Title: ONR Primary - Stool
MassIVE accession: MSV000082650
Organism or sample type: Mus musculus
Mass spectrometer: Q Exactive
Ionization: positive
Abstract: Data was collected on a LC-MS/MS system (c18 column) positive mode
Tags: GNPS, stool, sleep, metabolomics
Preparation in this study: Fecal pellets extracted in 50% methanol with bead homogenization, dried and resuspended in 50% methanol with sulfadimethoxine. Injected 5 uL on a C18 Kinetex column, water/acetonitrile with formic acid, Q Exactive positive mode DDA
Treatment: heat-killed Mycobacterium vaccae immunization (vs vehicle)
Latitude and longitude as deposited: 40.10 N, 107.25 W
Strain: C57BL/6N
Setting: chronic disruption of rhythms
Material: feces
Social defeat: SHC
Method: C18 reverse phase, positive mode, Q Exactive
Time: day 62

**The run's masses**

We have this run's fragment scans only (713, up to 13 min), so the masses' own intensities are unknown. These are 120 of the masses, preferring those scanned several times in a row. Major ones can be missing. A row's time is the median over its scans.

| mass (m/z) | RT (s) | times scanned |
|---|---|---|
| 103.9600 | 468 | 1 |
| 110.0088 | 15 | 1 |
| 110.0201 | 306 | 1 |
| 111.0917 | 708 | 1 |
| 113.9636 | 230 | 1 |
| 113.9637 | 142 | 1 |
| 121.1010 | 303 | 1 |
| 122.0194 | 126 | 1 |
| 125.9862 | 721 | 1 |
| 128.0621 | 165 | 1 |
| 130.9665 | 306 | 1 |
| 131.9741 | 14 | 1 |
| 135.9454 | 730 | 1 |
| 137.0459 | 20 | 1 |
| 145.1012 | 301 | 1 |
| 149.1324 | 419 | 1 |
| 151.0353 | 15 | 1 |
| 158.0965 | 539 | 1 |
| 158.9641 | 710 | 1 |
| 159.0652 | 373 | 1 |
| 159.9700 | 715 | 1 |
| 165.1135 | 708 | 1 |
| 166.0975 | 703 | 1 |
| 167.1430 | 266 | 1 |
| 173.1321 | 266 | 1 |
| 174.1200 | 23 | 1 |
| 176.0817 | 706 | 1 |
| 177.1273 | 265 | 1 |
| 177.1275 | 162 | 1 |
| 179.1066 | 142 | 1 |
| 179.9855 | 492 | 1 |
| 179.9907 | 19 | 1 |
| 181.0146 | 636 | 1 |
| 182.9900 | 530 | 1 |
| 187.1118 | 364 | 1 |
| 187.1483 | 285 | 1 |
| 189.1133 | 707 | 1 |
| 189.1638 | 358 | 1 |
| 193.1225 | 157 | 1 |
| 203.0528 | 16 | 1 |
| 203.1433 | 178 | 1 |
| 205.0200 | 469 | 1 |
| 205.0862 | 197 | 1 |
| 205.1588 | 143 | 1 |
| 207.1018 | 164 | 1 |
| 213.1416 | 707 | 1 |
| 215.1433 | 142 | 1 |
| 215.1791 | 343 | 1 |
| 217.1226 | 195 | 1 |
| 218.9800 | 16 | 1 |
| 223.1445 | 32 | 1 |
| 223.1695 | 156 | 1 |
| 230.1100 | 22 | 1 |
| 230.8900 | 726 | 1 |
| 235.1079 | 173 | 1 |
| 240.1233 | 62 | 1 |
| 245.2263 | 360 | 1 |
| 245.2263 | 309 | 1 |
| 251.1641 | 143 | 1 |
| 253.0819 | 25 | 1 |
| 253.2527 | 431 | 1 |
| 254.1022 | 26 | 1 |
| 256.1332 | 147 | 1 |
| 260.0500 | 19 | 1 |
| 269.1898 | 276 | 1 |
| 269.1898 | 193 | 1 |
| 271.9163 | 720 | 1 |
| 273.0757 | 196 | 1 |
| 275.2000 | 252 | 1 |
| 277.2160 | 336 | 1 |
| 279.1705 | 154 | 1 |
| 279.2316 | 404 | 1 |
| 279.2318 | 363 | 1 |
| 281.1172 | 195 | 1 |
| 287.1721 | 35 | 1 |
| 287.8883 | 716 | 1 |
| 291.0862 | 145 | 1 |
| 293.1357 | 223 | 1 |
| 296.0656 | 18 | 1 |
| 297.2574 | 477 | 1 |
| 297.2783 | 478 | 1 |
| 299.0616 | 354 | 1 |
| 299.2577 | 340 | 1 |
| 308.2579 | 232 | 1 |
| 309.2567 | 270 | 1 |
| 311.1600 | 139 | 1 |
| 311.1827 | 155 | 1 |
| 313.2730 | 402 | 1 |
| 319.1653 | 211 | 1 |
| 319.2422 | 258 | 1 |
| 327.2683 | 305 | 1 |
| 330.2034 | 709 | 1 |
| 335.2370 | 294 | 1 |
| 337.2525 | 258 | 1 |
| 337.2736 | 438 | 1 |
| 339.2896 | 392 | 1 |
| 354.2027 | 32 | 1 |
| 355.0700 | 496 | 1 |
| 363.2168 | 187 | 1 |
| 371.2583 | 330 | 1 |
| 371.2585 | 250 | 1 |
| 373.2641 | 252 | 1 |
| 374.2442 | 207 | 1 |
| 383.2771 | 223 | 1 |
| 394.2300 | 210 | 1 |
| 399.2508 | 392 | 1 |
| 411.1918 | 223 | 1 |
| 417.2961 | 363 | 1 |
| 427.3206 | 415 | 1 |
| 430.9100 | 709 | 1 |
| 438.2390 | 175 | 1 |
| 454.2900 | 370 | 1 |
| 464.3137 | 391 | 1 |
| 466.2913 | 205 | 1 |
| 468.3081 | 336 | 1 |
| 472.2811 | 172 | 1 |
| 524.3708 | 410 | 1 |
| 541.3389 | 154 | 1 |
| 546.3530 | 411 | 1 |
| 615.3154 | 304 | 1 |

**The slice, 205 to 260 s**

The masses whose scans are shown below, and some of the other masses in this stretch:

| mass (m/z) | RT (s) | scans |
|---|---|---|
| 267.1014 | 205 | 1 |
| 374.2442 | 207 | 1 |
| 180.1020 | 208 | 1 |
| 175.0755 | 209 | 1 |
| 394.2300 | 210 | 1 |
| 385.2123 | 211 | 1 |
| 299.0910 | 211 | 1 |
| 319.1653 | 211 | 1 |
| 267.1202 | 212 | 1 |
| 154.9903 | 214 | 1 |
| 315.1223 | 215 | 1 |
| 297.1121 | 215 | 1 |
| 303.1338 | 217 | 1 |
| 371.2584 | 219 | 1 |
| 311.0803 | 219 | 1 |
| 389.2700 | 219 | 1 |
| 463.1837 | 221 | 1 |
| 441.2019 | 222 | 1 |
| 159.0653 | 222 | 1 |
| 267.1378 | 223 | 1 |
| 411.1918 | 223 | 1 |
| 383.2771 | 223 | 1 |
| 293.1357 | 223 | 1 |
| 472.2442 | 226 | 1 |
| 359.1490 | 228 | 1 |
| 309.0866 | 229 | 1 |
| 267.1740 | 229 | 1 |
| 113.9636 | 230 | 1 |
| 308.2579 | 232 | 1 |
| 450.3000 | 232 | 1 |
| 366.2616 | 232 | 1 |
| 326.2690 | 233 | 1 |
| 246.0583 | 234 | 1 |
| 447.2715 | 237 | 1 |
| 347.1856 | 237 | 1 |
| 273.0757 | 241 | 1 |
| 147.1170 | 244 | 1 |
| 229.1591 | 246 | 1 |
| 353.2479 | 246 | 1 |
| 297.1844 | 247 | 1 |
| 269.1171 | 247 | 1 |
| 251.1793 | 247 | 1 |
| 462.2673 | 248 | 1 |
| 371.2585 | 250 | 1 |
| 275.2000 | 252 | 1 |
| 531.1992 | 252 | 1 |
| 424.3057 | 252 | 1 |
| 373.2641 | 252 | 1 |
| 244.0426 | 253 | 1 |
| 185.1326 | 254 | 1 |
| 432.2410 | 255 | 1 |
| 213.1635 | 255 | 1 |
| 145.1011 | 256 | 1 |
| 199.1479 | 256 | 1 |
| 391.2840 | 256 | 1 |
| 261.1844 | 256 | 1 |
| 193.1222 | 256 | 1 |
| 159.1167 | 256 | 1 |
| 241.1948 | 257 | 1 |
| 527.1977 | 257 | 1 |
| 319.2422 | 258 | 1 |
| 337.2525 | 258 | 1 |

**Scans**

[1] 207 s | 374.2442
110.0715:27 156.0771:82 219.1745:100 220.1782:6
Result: C21H32N3O3+; most likely C21H31N3O3 as [M+H]+. No structure assigned. Estimated probability 0.98. Likely class: Carboxylic acids and derivatives.
Annotated peaks:
- 110.0715: C5H8N3+
- 156.0771: C6H10N3O2+
- 219.1745: C15H23O+
Chance of each structure for C21H31N3O3 [M+H]+:
- 20% CC(C)(C)c1cc(CNC(Cc2cnc[nH]2)C(=O)O)cc(C(C)(C)C)c1O (in silico)
- 80% none of these

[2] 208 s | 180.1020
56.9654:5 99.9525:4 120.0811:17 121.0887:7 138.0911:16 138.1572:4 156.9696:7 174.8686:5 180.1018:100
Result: C10H14NO2+; most likely C10H13NO2 as [M+H]+. No structure assigned. Estimated probability 0.90.
Annotated peaks:
- 120.0811: C8H10N+ (loss of C2H4O2)
- 121.0887: C8H11N+•
- 138.0911: C8H12NO+ (loss of C2H2O)
- 180.1018: precursor
Chance of each structure for C10H13NO2 [M+H]+:
- 14% C=CCC1C(CO)=CN2C(=O)CC12
- 86% none of these

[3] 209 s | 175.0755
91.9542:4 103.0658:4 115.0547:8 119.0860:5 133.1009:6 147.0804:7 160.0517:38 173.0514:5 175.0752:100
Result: Ion formula C11H11O2+; adduct and structure open. Estimated probability 1.00.
Annotated peaks:
- 115.0547: C9H7+ (loss of C2H4O2)
- 119.0860: C9H11+ (loss of C2O2)
- 147.0804: C10H11O+ (loss of CO)
- 160.0517: C10H8O2+•
- 175.0752: precursor

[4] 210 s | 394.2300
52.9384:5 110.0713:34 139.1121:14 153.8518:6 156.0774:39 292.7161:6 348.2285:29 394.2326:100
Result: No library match. Formula: undetermined. By mass alone: 139.1121 C9H15O+, 110.0713 C5H8N3+. Commonly read as 110.0713 (histidine immonium), though other structures fit.

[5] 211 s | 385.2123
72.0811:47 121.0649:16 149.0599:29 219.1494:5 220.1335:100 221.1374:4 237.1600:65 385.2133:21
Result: Ion formula C22H29N2O4+; adduct and structure open. Estimated probability 0.98.
Annotated peaks:
- 72.0811: C4H10N+
- 121.0649: C8H9O+
- 149.0599: C9H9O2+
- 219.1494: C13H19N2O+
- 220.1335: C13H18NO2+
- 237.1600: C13H21N2O2+
- 385.2133: precursor

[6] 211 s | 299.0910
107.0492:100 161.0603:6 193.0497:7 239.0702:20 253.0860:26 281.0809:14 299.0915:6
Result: Ion formula C17H15O5+; adduct and structure open. Estimated probability 1.00.
Annotated peaks:
- 107.0492: C7H7O+
- 161.0603: C10H9O2+
- 193.0497: C10H9O4+
- 239.0702: C15H11O3+ (loss of C2H4O2)
- 253.0860: C16H13O3+ (loss of CH2O2)
- 281.0809: C17H13O4+ (loss of H2O)
- 299.0915: precursor

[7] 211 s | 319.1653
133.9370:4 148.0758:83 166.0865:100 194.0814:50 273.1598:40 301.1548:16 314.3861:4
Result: C17H23N2O4+; most likely C17H22N2O4 as [M+H]+. No structure assigned. Estimated probability 0.95.
Annotated peaks:
- 148.0758: C9H10NO+
- 166.0865: C9H12NO2+
- 194.0814: C10H12NO3+
- 273.1598: C16H21N2O2+ (loss of CH2O2)
- 301.1548: C17H21N2O3+ (loss of H2O)

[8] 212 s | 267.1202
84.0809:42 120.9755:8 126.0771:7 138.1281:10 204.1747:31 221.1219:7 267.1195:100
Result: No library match. Formula: undetermined. By mass alone: 84.0809 C5H10N+. Commonly read as 84.0809 (lysine or pipecolate immonium), though other structures fit.

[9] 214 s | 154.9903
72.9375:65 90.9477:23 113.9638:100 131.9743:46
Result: Likely inorganic or metal-containing ion. Estimated probability 0.80.

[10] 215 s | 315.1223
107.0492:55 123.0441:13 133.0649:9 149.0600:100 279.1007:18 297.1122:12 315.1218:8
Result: C18H19O5+; most likely C18H18O5 as [M+H]+. No structure assigned. Estimated probability 0.99. Likely class: Furanoid lignans.
Annotated peaks:
- 107.0492: C7H7O+
- 123.0441: C7H7O2+
- 133.0649: C9H9O+
- 149.0600: C9H9O2+
- 297.1122: C18H17O4+ (loss of H2O)
- 315.1218: precursor
Chance of each structure for C18H18O5 [M+H]+:
- 23% 4-Hydroxyenterolactone, O=C1OCC(Cc2cccc(O)c2)C1Cc1ccc(O)c(O)c1
- 20% 4'-Hydroxyenterolactone, O=C1OCC(Cc2ccc(O)c(O)c2)C1Cc1cccc(O)c1
- 6% 5-Hydroxyenterolactone, O=C1OCC(Cc2cccc(O)c2)C1Cc1cc(O)cc(O)c1
- 5% 2'-Hydroxyenterolactone, O=C1OCC(Cc2cccc(O)c2O)C1Cc1cccc(O)c1
- 46% none of these

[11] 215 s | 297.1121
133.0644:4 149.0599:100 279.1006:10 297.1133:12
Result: Elutes with scan 10, and together they fit one molecule, C18H18O5, as [M+H]+ there and [M+H-H2O]+ here. So this ion is probably C18H17O4+.
Annotated peaks:
- 133.0644: C9H9O+
- 149.0599: C9H9O2+
- 297.1133: precursor

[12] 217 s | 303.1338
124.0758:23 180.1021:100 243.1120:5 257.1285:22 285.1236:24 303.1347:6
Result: C16H19N2O4+; most likely C16H18N2O4 as [M+H]+. No structure assigned. Estimated probability 0.90.
Annotated peaks:
- 124.0758: C7H10NO+
- 180.1021: C10H14NO2+
- 257.1285: C15H17N2O2+ (loss of CH2O2)
- 285.1236: C16H17N2O3+ (loss of H2O)
- 303.1347: precursor
Chance of each structure for C16H18N2O4 [M+H]+:
- 17% C=CC1=C(C)C(=CC2=C(C)C(CCC(=O)O)C(=O)N2)NC1=O
- 83% none of these

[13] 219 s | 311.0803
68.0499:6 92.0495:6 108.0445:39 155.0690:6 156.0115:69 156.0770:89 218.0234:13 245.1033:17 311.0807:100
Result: Neutral formula C12H14N4O4S ([M+H]+); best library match Sulfadimethoxine, SMILES COc1cc(NS(=O)(=O)c2ccc(N)cc2)nc(OC)n1. Could also be Sulfadoxine (COc1ncnc(NS(=O)(=O)c2ccc(N)cc2)c1OC).
Annotated peaks:
- 92.0495: C6H6N+
- 108.0445: C6H6NO+
- 156.0115: C6H6NO2S+
- 156.0770: C6H10N3O2+
- 218.0234: C6H8N3O4S+ (loss of C6H7N)
- 245.1033: C12H13N4O2+ (loss of H2O2S)
- 311.0807: precursor

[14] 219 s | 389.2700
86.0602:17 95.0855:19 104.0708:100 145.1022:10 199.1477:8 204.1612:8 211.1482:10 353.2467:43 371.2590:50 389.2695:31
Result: Tentative composition C24H37O4+. Estimated probability 0.74.
Annotated peaks:
- 95.0855: C7H11+
- 145.1022: C11H13+
- 199.1477: C15H19+
- 211.1482: C16H19+
- 353.2467: C24H33O2+ (loss of 2 H2O)
- 371.2590: C24H35O3+ (loss of H2O)
- 389.2695: precursor

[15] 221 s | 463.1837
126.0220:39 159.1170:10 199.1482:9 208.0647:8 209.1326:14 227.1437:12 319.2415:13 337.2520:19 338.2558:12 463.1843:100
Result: [M+Na]+ of C24H28N2O6; best candidate, uncertain: Diferuloyl putrescine, COc1cc(C=CC(=O)NCCCCNC(=O)C=Cc2ccc(O)c(OC)c2)ccc1O. Another ion of the same compound would help confirm this. Estimated probability 0.51.
Annotated peaks:
- 159.1170: C12H15+
- 199.1482: C15H19+
- 209.1326: C16H17+
- 227.1437: C16H19O+
- 463.1843: precursor

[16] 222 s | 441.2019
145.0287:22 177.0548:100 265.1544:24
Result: Appears at about the same time as scan 15, and the two masses fit one molecule, C24H28N2O6, as [M+Na]+ there and [M+H]+ here. Formula C24H28N2O6, ion [M+H]+. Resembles Diferuloyl putrescine (COc1cc(C=CC(=O)NCCCCNC(=O)C=Cc2ccc(O)c(OC)c2)ccc1O) but not peak for peak; possibly an isomer.
Annotated peaks:
- 145.0287: C9H5O2+
- 177.0548: C10H9O3+
- 265.1544: C14H21N2O3+

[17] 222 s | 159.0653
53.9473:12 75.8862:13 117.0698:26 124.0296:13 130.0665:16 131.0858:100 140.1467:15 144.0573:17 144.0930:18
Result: Tentative composition C7H11O4+. This scan alone may not settle the call.

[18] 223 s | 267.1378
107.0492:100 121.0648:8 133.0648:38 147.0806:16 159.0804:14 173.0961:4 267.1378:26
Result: Ion formula C18H19O2+; adduct and structure open. Estimated probability 1.00.
Annotated peaks:
- 107.0492: C7H7O+
- 121.0648: C8H9O+
- 133.0648: C9H9O+
- 147.0806: C10H11O+
- 159.0804: C11H11O+
- 173.0961: C12H13O+ (loss of C6H6O)
- 267.1378: precursor

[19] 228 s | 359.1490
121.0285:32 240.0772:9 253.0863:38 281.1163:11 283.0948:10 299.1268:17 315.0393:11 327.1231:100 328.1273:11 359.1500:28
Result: Ion formula C20H23O6+; adduct and structure open. Estimated probability 0.98.
Annotated peaks:
- 121.0285: C7H5O2+
- 253.0863: C16H13O3+
- 327.1231: C19H19O5+ (loss of CH4O)
- 359.1500: precursor

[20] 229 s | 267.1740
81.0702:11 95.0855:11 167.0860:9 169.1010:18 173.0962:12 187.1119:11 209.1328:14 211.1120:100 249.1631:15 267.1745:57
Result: Ion formula C19H23O+; adduct and structure open. Estimated probability 0.99.
Annotated peaks:
- 81.0702: C6H9+
- 95.0855: C7H11+
- 167.0860: C13H11+
- 169.1010: C13H13+ (loss of C6H10O)
- 173.0962: C12H13O+ (loss of C7H10)
- 187.1119: C13H15O+ (loss of C6H8)
- 209.1328: C16H17+ (loss of C3H6O)
- 211.1120: C15H15O+ (loss of C4H8)
- 249.1631: C19H21+ (loss of H2O)
- 267.1745: precursor

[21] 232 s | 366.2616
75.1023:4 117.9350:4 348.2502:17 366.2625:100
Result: Tentative composition C19H37NNaO4+. Estimated probability 0.72.
Annotated peaks:
- 348.2502: C19H35NNaO3+ (loss of H2O)
- 366.2625: precursor

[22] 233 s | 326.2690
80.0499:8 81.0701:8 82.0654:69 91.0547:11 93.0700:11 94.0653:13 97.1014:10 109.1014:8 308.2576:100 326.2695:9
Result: Ion formula C19H36NO3+; adduct and structure open. Estimated probability 0.99.
Annotated peaks:
- 80.0499: C5H6N+
- 81.0701: C6H9+
- 82.0654: C5H8N+
- 91.0547: C7H7+
- 93.0700: C7H9+
- 94.0653: C6H8N+
- 97.1014: C7H13+
- 109.1014: C8H13+
- 308.2576: C19H34NO2+ (loss of H2O)
- 326.2695: precursor

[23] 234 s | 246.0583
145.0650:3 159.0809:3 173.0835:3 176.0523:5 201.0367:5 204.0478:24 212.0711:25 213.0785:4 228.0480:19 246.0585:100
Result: C13H12NO2S+; most likely C13H11NO2S as [M+H]+. No structure assigned. Estimated probability 1.00.
Annotated peaks:
- 145.0650: C10H9O+
- 159.0809: C11H11O+ (loss of C2HNOS)
- 173.0835: C11H11NO+•
- 176.0523: C10H10NS+ (loss of C3H2O2)
- 201.0367: C12H9OS+ (loss of CH3NO)
- 204.0478: C11H10NOS+ (loss of C2H2O)
- 212.0711: C13H10NO2+ (loss of H2S)
- 213.0785: C13H11NO2+•
- 228.0480: C13H10NOS+ (loss of H2O)
- 246.0585: precursor

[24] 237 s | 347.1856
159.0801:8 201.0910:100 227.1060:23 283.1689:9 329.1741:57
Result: Ion formula C20H27O5+; adduct and structure open. Estimated probability 1.00. Likely class: Prenol lipids.
Annotated peaks:
- 159.0801: C11H11O+
- 201.0910: C13H13O2+
- 227.1060: C15H15O2+
- 283.1689: C19H23O2+ (loss of CH2O2 + H2O)
- 329.1741: C20H25O4+ (loss of H2O)

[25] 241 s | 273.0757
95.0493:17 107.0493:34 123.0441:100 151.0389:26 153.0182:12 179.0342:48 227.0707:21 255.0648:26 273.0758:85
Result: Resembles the [M+H]+ spectrum of Dihydrodaidzein (O=C1c2ccc(O)cc2OCC1c1ccc(O)cc1, m/z 257.0808); the precursor differs by +O. Likely C15H12O5, observed as [M+H]+. Probably an extra oxygen (hydroxylated or oxidized form); the site is not known. The scaffold is a hypothesis.
Annotated peaks:
- 95.0493: C6H7O+
- 107.0493: C7H7O+
- 123.0441: C7H7O2+
- 151.0389: C8H7O3+
- 153.0182: C7H5O4+
- 179.0342: C9H7O4+ (loss of C6H6O)
- 227.0707: C14H11O3+ (loss of CH2O2)
- 255.0648: C15H11O4+ (loss of H2O)
- 273.0758: precursor

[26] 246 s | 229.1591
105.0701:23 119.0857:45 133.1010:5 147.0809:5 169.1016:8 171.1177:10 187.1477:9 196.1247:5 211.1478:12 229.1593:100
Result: Ion formula C16H21O+; adduct and structure open. Estimated probability 1.00.
Annotated peaks:
- 105.0701: C8H9+
- 119.0857: C9H11+
- 133.1010: C10H13+ (loss of C6H8O)
- 147.0809: C10H11O+ (loss of C6H10)
- 169.1016: C13H13+ (loss of C3H8O)
- 171.1177: C13H15+ (loss of C3H6O)
- 187.1477: C14H19+ (loss of C2H2O)
- 196.1247: C15H16+•
- 211.1478: C16H19+ (loss of H2O)
- 229.1593: precursor

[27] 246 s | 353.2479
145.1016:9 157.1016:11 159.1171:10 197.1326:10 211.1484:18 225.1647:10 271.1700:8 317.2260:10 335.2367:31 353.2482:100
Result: Ion formula C24H33O2+; adduct and structure open. Estimated probability 0.99.
Annotated peaks:
- 145.1016: C11H13+
- 157.1016: C12H13+
- 159.1171: C12H15+
- 197.1326: C15H17+
- 211.1484: C16H19+
- 225.1647: C17H21+
- 271.1700: C18H23O2+ (loss of C6H10)
- 317.2260: C24H29+ (loss of 2 H2O)
- 335.2367: C24H31O+ (loss of H2O)
- 353.2482: precursor

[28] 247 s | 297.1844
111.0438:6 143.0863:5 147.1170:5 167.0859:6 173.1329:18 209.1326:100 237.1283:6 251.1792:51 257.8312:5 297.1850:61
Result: Ion formula C20H25O2+; adduct and structure open. Estimated probability 0.98.
Annotated peaks:
- 111.0438: C6H7O2+
- 143.0863: C11H11+
- 147.1170: C11H15+
- 167.0859: C13H11+
- 173.1329: C13H17+
- 209.1326: C16H17+ (loss of C4H8O2)
- 237.1283: C17H17O+ (loss of C3H8O)
- 251.1792: C19H23+ (loss of CH2O2)
- 297.1850: precursor

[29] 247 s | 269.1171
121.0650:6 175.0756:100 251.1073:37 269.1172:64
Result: Ion formula C17H17O3+; adduct and structure open. Estimated probability 1.00.
Annotated peaks:
- 121.0650: C8H9O+
- 175.0756: C11H11O2+ (loss of C6H6O)
- 251.1073: C17H15O2+ (loss of H2O)
- 269.1172: precursor

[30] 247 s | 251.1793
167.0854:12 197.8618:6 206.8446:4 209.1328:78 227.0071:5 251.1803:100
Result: Tentative composition C19H23+. Possibly formed in the source. Estimated probability 0.90.
Annotated peaks:
- 167.0854: C13H11+ (loss of C6H12)
- 209.1328: C16H17+ (loss of C3H6)
- 251.1803: precursor

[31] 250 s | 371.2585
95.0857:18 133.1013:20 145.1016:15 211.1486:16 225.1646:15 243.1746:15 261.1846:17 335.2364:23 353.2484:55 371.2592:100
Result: Ion formula C24H35O3+; adduct and structure open. Estimated probability 1.00. Likely class: Steroids and steroid derivatives. Possibly formed in the source.
Annotated peaks:
- 95.0857: C7H11+
- 133.1013: C10H13+
- 145.1016: C11H13+
- 211.1486: C16H19+
- 225.1646: C17H21+
- 243.1746: C17H23O+
- 261.1846: C17H25O2+
- 335.2364: C24H31O+ (loss of 2 H2O)
- 353.2484: C24H33O2+ (loss of H2O)
- 371.2592: precursor

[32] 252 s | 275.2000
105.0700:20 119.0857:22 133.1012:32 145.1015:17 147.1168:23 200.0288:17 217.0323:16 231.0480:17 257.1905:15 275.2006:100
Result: Ion formula C18H27O2+; adduct and structure open. Estimated probability 1.00. Likely class: Fatty Acyls.
Annotated peaks:
- 105.0700: C8H9+
- 119.0857: C9H11+
- 133.1012: C10H13+
- 145.1015: C11H13+
- 147.1168: C11H15+
- 257.1905: C18H25O+ (loss of H2O)
- 275.2006: precursor

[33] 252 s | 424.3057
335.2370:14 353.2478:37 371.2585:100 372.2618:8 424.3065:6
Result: Likely 3-Dehydrocholic acid, CC(CCC(=O)O)C1CCC2C3C(O)CC4CC(=O)CCC4(C)C3CC(O)C12C or a close isomer (C24H38O5, [M+NH4]+). Estimated probability 0.88.
Annotated peaks:
- 335.2370: C24H31O+
- 353.2478: C24H33O2+
- 371.2585: C24H35O3+ (loss of 2 H2O + NH3)
- 424.3065: precursor
Chance of each structure for C24H38O5 [M+NH4]+:
- 39% 3-Dehydrocholic acid, CC(CCC(=O)O)C1CCC2C3C(O)CC4CC(=O)CCC4(C)C3CC(O)C12C
- 61% none of these

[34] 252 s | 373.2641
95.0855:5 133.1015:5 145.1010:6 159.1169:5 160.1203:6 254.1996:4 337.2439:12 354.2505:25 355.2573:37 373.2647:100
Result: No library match. Formula: undetermined. Neutral losses: 2 H2O to 337.2439. By mass alone: 159.1169 C12H15+, 145.1010 C11H13+, 133.1015 C10H13+, 95.0855 C7H11+.

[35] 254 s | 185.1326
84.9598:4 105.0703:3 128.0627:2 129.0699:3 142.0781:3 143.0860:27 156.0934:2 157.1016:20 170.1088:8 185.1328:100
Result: Ion formula C14H17+; adduct and structure open. Estimated probability 1.00.
Annotated peaks:
- 105.0703: C8H9+ (loss of C6H8)
- 129.0699: C10H9+ (loss of C4H8)
- 142.0781: C11H10+•
- 143.0860: C11H11+ (loss of C3H6)
- 157.1016: C12H13+ (loss of C2H4)
- 170.1088: C13H14+•
- 185.1328: precursor

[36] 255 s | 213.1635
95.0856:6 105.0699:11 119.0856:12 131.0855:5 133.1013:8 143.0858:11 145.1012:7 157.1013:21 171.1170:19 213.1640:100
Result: Ion formula C16H21+; adduct and structure open. Estimated probability 1.00.
Annotated peaks:
- 95.0856: C7H11+
- 105.0699: C8H9+
- 119.0856: C9H11+ (loss of C7H10)
- 131.0855: C10H11+ (loss of C6H10)
- 133.1013: C10H13+ (loss of C6H8)
- 143.0858: C11H11+ (loss of C5H10)
- 145.1012: C11H13+ (loss of C5H8)
- 157.1013: C12H13+ (loss of C4H8)
- 171.1170: C13H15+ (loss of C3H6)
- 213.1640: precursor

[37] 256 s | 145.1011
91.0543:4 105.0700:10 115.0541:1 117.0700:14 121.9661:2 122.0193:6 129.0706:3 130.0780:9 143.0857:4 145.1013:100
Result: Ion formula C11H13+; adduct and structure open. Estimated probability 1.00.
Annotated peaks:
- 91.0543: C7H7+ (loss of C4H6)
- 105.0700: C8H9+ (loss of C3H4)
- 115.0541: C9H7+ (loss of C2H6)
- 117.0700: C9H9+ (loss of C2H4)
- 129.0706: C10H9+ (loss of CH4)
- 130.0780: C10H10+•
- 145.1013: precursor

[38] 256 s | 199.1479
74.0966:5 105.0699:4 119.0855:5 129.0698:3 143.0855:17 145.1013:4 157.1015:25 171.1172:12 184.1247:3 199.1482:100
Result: Ion formula C15H19+; adduct and structure open. Estimated probability 1.00.
Annotated peaks:
- 105.0699: C8H9+ (loss of C7H10)
- 119.0855: C9H11+ (loss of C6H8)
- 129.0698: C10H9+ (loss of C5H10)
- 143.0855: C11H11+ (loss of C4H8)
- 145.1013: C11H13+ (loss of C4H6)
- 157.1015: C12H13+ (loss of C3H6)
- 171.1172: C13H15+ (loss of C2H4)
- 184.1247: C14H16+•
- 199.1482: precursor

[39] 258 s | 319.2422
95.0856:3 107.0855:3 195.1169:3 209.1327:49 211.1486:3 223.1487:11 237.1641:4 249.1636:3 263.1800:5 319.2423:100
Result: Tentative composition C24H31+. Estimated probability 0.69.
Annotated peaks:
- 95.0856: C7H11+
- 107.0855: C8H11+
- 195.1169: C15H15+
- 209.1327: C16H17+
- 211.1486: C16H19+
- 223.1487: C17H19+ (loss of C7H12)
- 237.1641: C18H21+ (loss of C6H10)
- 249.1636: C19H21+ (loss of C5H10)
- 263.1800: C20H23+ (loss of C4H8)
- 319.2423: precursor

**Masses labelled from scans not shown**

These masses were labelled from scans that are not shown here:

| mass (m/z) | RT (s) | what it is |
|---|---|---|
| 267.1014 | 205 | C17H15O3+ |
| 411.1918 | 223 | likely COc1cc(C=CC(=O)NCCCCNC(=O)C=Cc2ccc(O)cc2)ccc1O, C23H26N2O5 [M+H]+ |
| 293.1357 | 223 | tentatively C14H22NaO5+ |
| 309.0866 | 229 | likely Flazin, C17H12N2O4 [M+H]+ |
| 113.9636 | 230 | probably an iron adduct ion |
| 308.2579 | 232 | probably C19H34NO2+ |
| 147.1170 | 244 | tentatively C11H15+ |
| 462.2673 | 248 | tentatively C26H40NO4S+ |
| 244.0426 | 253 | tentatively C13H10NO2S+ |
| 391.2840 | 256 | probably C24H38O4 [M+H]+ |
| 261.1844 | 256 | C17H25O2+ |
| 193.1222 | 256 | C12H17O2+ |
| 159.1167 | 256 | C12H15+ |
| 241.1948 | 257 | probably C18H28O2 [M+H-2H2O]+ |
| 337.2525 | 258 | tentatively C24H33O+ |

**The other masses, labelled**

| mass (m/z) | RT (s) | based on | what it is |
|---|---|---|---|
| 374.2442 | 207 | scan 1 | probably C21H31N3O3 [M+H]+ |
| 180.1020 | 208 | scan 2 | probably C10H13NO2 [M+H]+ |
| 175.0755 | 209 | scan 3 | C11H11O2+ |
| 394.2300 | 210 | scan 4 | not assigned |
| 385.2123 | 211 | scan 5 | C22H29N2O4+ |
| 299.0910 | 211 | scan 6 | C17H15O5+ |
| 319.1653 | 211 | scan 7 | probably C17H22N2O4 [M+H]+ |
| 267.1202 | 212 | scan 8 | not assigned |
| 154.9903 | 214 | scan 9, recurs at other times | probably an inorganic or metal-containing ion (perhaps background, or a peak's tail) |
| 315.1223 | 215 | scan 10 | probably C18H18O5 [M+H]+ |
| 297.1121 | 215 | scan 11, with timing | probably [M+H-H2O]+ of the molecule that gives 315.1223 (C18H18O5) |
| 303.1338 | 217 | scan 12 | probably C16H18N2O4 [M+H]+ |
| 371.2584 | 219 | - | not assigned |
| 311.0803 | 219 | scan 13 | putatively Sulfadimethoxine or an isomer, C12H14N4O4S [M+H]+, often an added standard |
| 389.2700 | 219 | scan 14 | tentatively C24H37O4+ |
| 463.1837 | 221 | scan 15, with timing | probably [M+Na]+ of the molecule that gives 441.2019 (tentatively Diferuloyl putrescine or an isomer) |
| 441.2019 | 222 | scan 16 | tentatively Diferuloyl putrescine or an isomer, C24H28N2O6 [M+H]+ |
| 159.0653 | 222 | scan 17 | tentatively C7H11O4+ |
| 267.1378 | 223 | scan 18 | C18H19O2+ |
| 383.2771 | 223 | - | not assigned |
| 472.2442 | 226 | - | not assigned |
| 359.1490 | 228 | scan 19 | C20H23O6+ |
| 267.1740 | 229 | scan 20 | C19H23O+ |
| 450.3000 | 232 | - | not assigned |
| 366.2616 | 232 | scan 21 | tentatively C19H37NNaO4+ |
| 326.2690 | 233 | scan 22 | C19H36NO3+ |
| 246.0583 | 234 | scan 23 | probably C13H11NO2S [M+H]+ |
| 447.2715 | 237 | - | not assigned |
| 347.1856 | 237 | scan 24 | C20H27O5+ |
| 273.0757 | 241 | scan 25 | probably C15H12O5 [M+H]+ |
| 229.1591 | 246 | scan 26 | C16H21O+ |
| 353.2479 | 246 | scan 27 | C24H33O2+ |
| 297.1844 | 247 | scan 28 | C20H25O2+ |
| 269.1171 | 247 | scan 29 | C17H17O3+ |
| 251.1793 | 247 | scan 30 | tentatively C19H23+ |
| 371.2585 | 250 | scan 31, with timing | probably [M+H-2H2O]+ of the molecule that gives 424.3057 (likely 3-Dehydrocholic acid or an isomer) |
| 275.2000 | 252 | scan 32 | C18H27O2+ |
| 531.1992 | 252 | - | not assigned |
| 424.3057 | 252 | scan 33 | likely 3-Dehydrocholic acid or an isomer, C24H38O5 [M+NH4]+ |
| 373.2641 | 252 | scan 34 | not assigned |
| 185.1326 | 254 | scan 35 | C14H17+ |
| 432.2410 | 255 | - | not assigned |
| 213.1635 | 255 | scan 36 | C16H21+ |
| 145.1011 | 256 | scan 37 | C11H13+ |
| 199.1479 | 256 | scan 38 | C15H19+ |
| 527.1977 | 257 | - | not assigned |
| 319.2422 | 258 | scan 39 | tentatively C24H31+ |

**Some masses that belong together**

- At 215 s, 2 masses probably come from one molecule, C18H18O5: 315.1223 [M+H]+ and 297.1121 [M+H-H2O]+.
- At 222 s, 2 masses probably come from one molecule, tentatively Diferuloyl putrescine or an isomer (C24H28N2O6): 441.2019 [M+H]+ and 463.1837 [M+Na]+.
- At 252 s, 2 masses probably come from one molecule, likely 3-Dehydrocholic acid or an isomer (C24H38O5): 424.3057 [M+NH4]+ and 371.2585 [M+H-2H2O]+.